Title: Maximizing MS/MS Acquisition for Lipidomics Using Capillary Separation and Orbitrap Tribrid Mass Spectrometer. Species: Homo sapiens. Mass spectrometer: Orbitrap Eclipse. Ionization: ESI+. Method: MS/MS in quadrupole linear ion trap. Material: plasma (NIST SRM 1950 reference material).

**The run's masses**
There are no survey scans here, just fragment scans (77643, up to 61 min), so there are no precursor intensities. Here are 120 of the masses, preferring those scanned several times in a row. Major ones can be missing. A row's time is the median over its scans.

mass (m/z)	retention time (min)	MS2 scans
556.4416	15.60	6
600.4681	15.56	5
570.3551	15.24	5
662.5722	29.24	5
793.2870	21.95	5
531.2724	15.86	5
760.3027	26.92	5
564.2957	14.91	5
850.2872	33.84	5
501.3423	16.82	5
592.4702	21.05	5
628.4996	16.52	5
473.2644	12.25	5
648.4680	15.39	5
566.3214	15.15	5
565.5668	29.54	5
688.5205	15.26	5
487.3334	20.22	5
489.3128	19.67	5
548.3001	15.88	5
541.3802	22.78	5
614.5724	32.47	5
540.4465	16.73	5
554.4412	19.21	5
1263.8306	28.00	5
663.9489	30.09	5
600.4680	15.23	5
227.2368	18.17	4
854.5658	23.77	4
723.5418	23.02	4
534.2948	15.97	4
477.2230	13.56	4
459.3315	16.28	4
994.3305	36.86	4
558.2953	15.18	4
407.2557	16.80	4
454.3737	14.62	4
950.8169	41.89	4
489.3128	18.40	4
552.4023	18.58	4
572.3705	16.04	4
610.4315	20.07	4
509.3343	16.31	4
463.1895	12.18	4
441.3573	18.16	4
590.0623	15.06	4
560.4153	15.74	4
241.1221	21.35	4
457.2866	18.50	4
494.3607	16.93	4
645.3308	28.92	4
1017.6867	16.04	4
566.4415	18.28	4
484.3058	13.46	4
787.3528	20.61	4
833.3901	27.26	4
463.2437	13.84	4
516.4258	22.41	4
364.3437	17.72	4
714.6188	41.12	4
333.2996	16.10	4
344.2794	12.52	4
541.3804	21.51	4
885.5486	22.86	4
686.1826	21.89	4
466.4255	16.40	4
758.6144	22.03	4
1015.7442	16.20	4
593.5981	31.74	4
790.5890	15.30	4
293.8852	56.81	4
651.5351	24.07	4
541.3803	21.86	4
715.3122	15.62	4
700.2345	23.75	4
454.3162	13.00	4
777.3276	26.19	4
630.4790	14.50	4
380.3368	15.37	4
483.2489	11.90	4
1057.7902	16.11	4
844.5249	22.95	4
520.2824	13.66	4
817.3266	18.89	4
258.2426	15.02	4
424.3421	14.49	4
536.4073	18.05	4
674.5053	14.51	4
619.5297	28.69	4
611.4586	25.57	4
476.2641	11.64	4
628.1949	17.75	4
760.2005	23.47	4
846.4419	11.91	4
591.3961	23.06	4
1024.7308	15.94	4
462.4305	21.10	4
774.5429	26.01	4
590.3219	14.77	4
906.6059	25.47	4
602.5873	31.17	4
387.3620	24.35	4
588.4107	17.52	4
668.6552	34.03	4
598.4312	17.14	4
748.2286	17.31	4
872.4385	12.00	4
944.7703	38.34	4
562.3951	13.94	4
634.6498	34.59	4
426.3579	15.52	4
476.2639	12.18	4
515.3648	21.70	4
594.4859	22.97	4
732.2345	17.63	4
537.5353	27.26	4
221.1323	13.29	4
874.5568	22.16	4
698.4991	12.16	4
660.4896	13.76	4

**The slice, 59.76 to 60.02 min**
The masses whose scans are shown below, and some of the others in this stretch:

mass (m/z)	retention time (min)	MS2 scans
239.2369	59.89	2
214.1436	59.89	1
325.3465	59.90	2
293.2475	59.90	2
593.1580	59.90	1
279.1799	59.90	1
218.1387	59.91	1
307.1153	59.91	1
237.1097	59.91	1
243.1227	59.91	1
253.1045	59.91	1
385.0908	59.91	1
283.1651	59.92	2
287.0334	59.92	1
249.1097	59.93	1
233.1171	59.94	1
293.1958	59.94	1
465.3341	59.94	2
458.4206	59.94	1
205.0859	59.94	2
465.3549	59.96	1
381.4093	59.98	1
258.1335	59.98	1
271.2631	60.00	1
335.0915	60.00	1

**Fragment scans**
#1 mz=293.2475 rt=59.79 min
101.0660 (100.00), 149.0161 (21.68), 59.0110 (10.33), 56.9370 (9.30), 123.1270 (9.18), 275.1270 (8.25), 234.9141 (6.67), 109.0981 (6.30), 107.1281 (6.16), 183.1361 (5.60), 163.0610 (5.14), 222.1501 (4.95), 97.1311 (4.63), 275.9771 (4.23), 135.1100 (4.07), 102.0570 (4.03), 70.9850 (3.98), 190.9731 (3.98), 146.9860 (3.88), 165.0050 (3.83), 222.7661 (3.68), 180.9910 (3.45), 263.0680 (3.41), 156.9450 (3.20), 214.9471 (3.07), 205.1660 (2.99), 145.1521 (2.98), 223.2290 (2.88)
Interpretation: Tentative composition C19H33O2+. A better scan would help confirm this. Much of the strong signal is not assigned to this ion.

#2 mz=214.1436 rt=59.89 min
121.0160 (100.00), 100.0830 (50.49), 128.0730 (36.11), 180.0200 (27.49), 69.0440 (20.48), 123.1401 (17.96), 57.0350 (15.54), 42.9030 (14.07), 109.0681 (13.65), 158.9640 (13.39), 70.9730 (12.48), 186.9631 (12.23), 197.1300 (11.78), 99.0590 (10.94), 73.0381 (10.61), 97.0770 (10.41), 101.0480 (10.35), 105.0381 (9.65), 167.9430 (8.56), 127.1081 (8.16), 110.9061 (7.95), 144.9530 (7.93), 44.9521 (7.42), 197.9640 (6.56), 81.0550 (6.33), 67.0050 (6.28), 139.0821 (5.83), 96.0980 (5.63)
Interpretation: Tentative composition C11H20NO3+. Much of the strong signal is not assigned to this ion.

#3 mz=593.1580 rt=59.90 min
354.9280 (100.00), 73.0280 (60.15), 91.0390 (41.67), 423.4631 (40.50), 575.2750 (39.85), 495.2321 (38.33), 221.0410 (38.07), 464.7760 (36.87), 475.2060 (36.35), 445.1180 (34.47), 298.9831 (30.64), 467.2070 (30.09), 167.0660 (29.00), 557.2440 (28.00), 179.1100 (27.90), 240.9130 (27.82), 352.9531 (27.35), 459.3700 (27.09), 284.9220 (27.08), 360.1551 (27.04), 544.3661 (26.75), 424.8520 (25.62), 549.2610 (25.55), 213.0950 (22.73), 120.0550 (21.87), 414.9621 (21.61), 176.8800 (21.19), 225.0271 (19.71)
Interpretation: Formula: undetermined. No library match.

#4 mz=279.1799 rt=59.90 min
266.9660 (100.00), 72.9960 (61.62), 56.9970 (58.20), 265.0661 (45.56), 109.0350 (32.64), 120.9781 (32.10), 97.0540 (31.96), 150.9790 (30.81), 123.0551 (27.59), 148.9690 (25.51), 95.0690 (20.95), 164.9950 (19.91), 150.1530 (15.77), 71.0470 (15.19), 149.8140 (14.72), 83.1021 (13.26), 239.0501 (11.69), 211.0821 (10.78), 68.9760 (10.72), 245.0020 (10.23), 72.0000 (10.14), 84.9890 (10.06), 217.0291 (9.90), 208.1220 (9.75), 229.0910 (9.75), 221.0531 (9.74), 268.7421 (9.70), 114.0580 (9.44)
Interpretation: Formula: undetermined. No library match.

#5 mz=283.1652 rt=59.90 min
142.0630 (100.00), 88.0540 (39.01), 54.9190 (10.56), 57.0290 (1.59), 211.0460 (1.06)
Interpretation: Tentative composition C14H23N2O4+. A better scan would help confirm this.

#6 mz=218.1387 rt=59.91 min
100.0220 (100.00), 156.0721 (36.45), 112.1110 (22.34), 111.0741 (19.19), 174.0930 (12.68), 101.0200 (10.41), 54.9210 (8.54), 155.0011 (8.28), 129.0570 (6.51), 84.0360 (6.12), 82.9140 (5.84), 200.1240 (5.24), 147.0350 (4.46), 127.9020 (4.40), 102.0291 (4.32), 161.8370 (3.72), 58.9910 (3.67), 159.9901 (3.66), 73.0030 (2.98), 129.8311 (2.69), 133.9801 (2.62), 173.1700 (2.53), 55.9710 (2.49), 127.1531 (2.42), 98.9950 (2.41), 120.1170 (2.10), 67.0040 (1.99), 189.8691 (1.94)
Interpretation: The ion is C10H20NO4+. Much of the strong signal is not assigned to this ion.

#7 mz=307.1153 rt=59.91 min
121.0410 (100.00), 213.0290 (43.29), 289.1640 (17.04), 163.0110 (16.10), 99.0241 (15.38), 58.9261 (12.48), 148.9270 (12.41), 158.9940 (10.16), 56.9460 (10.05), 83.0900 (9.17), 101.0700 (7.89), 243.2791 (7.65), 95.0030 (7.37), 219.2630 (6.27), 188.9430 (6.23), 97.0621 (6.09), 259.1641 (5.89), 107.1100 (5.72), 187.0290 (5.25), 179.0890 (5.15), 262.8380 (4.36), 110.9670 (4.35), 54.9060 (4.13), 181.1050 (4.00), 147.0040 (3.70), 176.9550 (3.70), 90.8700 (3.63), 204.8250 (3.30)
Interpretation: Tentative composition C14H20NaO6+. This ion alone may not settle the call. Much of the strong signal is not assigned to this ion.

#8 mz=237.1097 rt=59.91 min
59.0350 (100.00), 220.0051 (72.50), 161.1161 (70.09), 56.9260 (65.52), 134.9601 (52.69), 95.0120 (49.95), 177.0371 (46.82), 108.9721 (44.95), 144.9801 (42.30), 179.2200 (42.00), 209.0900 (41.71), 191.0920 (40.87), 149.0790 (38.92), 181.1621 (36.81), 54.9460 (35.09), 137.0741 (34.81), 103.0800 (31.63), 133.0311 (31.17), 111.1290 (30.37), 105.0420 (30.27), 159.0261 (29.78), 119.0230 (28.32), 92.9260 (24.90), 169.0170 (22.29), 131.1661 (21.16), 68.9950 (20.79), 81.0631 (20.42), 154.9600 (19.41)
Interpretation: Formula: undetermined. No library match.

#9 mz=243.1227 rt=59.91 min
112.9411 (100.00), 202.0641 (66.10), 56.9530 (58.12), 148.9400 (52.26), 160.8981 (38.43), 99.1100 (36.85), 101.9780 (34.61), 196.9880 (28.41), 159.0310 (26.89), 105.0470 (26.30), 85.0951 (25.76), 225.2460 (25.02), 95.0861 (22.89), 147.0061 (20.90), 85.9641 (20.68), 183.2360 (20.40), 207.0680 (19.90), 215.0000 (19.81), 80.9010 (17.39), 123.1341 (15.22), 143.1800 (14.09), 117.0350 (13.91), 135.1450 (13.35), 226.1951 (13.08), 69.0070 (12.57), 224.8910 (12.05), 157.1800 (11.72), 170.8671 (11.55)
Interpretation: Tentative composition C12H19O5+. This ion alone may not settle the call. Much of the strong signal is not assigned to this ion.

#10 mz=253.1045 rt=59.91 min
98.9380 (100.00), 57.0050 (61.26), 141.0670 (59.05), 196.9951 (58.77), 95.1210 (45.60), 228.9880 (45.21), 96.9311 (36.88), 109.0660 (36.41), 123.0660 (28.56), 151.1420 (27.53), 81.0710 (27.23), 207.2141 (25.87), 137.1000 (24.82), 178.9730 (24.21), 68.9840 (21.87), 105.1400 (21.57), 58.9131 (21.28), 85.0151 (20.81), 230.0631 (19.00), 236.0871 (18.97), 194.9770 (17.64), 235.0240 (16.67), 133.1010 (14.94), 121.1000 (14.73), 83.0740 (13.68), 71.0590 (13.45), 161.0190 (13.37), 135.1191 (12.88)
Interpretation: Formula: undetermined. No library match.

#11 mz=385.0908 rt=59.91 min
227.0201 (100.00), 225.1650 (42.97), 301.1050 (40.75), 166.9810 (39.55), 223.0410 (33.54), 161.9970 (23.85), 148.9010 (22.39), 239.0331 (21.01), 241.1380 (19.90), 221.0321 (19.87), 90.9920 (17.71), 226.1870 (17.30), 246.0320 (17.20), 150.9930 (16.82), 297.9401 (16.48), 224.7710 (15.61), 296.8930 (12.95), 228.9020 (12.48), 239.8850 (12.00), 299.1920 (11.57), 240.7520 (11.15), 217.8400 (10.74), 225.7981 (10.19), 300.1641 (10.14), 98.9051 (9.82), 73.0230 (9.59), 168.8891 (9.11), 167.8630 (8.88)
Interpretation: Reads as siloxane background ion. A better scan would help confirm this.

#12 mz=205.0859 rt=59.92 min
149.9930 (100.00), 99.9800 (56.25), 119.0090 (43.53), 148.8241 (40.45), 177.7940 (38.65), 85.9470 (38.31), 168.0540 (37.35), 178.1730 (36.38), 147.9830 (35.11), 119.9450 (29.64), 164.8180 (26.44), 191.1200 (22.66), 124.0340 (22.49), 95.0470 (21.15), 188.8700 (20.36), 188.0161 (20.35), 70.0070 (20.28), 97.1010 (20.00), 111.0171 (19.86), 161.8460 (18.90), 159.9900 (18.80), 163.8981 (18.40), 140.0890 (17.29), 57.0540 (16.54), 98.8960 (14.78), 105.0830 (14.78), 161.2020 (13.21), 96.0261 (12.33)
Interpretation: Tentative composition C12H13O3+. Much of the strong signal is not assigned to this ion.

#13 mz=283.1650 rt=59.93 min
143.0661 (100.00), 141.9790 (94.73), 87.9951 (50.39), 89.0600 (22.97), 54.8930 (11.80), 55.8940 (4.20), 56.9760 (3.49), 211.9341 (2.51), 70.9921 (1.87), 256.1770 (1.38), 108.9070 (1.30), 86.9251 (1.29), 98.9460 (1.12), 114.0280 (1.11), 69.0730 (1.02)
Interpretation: Tentative composition C14H23N2O4+. A better scan would help confirm this. Much of the strong signal is not assigned to this ion.

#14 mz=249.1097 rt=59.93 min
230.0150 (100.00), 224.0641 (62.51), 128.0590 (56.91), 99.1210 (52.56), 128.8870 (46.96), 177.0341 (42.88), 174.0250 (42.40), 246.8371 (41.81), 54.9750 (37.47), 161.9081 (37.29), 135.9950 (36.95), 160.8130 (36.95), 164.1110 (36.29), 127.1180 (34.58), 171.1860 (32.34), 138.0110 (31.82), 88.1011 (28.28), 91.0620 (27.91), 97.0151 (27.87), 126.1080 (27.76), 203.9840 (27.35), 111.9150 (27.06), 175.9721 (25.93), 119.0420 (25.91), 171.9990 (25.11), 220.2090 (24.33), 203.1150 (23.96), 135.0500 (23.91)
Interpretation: Tentative composition C12H18NaO4+. A better scan would help confirm this. Much of the strong signal is not assigned to this ion.

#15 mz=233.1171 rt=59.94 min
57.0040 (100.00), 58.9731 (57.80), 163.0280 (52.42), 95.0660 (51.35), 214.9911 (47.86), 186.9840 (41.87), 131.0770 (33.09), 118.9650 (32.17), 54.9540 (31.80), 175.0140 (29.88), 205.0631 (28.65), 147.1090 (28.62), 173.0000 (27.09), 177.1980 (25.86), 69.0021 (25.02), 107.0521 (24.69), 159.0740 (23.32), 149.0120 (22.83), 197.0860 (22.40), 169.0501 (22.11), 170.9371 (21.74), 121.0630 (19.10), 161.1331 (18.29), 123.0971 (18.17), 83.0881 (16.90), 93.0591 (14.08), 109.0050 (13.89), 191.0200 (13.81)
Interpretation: Tentative composition C14H17O3+. This ion alone may not settle the call. Much of the strong signal is not assigned to this ion.

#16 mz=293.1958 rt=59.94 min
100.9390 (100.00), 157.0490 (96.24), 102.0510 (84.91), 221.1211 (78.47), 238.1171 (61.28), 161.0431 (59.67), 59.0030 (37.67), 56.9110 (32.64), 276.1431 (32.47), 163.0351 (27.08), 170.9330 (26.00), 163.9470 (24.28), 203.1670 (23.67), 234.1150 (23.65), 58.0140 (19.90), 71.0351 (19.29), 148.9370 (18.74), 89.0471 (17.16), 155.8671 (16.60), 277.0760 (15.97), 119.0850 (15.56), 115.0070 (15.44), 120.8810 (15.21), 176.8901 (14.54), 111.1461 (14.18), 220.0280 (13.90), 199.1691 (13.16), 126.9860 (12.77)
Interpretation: Formula: undetermined. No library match.

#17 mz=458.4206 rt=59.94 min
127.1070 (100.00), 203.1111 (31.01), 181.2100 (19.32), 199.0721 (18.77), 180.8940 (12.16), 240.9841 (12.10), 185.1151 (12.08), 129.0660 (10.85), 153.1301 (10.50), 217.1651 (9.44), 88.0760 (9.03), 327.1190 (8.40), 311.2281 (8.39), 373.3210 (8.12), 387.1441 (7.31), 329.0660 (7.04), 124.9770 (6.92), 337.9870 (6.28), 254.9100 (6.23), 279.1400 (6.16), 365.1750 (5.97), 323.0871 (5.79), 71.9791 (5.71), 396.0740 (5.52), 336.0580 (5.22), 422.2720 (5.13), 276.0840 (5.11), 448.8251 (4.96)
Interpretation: Tentative composition C27H56NO4+. Much of the strong signal is not assigned to this ion.

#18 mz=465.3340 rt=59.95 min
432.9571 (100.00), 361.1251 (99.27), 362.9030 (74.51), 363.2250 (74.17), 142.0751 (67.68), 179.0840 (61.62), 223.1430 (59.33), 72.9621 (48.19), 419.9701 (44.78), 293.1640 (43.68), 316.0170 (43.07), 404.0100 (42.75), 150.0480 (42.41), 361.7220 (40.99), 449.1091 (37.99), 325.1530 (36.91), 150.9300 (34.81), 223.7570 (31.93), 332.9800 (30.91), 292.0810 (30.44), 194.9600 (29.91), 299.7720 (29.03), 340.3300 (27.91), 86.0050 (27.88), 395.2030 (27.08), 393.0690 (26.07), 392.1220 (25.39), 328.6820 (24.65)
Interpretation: Tentative composition C26H50KO4+. This ion alone may not settle the call. Much of the strong signal is not assigned to this ion.

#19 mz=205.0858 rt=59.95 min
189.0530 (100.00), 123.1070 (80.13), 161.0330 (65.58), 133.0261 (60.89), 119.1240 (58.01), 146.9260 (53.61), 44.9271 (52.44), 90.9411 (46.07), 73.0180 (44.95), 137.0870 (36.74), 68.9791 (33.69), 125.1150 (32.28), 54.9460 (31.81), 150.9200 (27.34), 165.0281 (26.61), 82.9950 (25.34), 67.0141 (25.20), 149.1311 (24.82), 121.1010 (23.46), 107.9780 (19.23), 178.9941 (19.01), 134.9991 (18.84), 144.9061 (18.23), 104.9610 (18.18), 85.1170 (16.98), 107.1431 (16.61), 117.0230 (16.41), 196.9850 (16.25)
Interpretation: Tentative composition C12H13O3+. Much of the strong signal is not assigned to this ion.

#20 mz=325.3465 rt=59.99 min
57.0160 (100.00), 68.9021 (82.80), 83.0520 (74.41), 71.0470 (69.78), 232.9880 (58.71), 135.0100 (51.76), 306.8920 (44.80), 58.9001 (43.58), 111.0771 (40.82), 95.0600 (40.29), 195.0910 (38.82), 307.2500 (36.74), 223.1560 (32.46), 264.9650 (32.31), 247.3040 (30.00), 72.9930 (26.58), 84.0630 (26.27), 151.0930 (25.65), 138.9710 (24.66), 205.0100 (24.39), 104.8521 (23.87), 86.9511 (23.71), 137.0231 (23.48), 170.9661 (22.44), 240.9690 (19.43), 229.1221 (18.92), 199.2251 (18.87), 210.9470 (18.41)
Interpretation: Formula: undetermined. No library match.

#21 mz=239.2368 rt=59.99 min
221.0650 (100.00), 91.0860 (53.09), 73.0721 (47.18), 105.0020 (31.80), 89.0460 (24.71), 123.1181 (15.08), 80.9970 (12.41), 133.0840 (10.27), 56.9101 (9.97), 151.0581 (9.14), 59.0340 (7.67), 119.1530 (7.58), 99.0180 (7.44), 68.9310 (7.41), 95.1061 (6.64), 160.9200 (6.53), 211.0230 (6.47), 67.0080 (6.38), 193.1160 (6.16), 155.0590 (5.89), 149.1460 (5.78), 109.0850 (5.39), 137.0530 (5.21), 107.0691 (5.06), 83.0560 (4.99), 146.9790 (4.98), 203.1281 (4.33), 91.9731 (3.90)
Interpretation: Formula: undetermined. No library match.

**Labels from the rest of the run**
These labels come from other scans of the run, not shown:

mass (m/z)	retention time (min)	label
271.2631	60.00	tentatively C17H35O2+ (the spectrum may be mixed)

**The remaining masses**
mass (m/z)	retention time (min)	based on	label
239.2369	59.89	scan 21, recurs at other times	unknown (perhaps background, or a peak's tail)
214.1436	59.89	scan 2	tentatively C11H20NO3+ (the spectrum may be mixed)
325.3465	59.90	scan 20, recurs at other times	unknown (perhaps background, or a peak's tail)
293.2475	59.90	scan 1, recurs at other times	tentatively C19H33O2+ (the spectrum may be mixed) (perhaps background, or a peak's tail)
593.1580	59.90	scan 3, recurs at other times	unknown (perhaps background, or a peak's tail)
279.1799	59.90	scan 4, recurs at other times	unknown (perhaps background, or a peak's tail)
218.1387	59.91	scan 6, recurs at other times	probably C10H20NO4+ (the spectrum may be mixed) (perhaps background, or a peak's tail)
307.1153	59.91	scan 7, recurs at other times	tentatively C14H20NaO6+ (the spectrum may be mixed) (perhaps background, or a peak's tail)
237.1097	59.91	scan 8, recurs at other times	unknown (perhaps background, or a peak's tail)
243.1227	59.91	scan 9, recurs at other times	tentatively C12H19O5+ (the spectrum may be mixed) (perhaps background, or a peak's tail)
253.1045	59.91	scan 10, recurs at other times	unknown (perhaps background, or a peak's tail)
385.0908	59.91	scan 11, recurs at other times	probably a siloxane background ion (perhaps background, or a peak's tail)
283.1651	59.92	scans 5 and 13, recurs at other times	tentatively C14H23N2O4+ (perhaps background, or a peak's tail)
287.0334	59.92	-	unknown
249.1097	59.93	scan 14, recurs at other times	tentatively C12H18NaO4+ (the spectrum may be mixed) (perhaps background, or a peak's tail)
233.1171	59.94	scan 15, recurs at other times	tentatively C14H17O3+ (the spectrum may be mixed) (perhaps background, or a peak's tail)
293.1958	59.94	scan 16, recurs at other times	unknown (perhaps background, or a peak's tail)
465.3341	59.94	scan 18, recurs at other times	tentatively C26H50KO4+ (the spectrum may be mixed) (perhaps background, or a peak's tail)
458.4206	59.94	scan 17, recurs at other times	tentatively C27H56NO4+ (the spectrum may be mixed) (perhaps background, or a peak's tail)
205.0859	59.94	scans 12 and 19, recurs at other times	tentatively C12H13O3+ (the spectrum may be mixed) (perhaps background, or a peak's tail)
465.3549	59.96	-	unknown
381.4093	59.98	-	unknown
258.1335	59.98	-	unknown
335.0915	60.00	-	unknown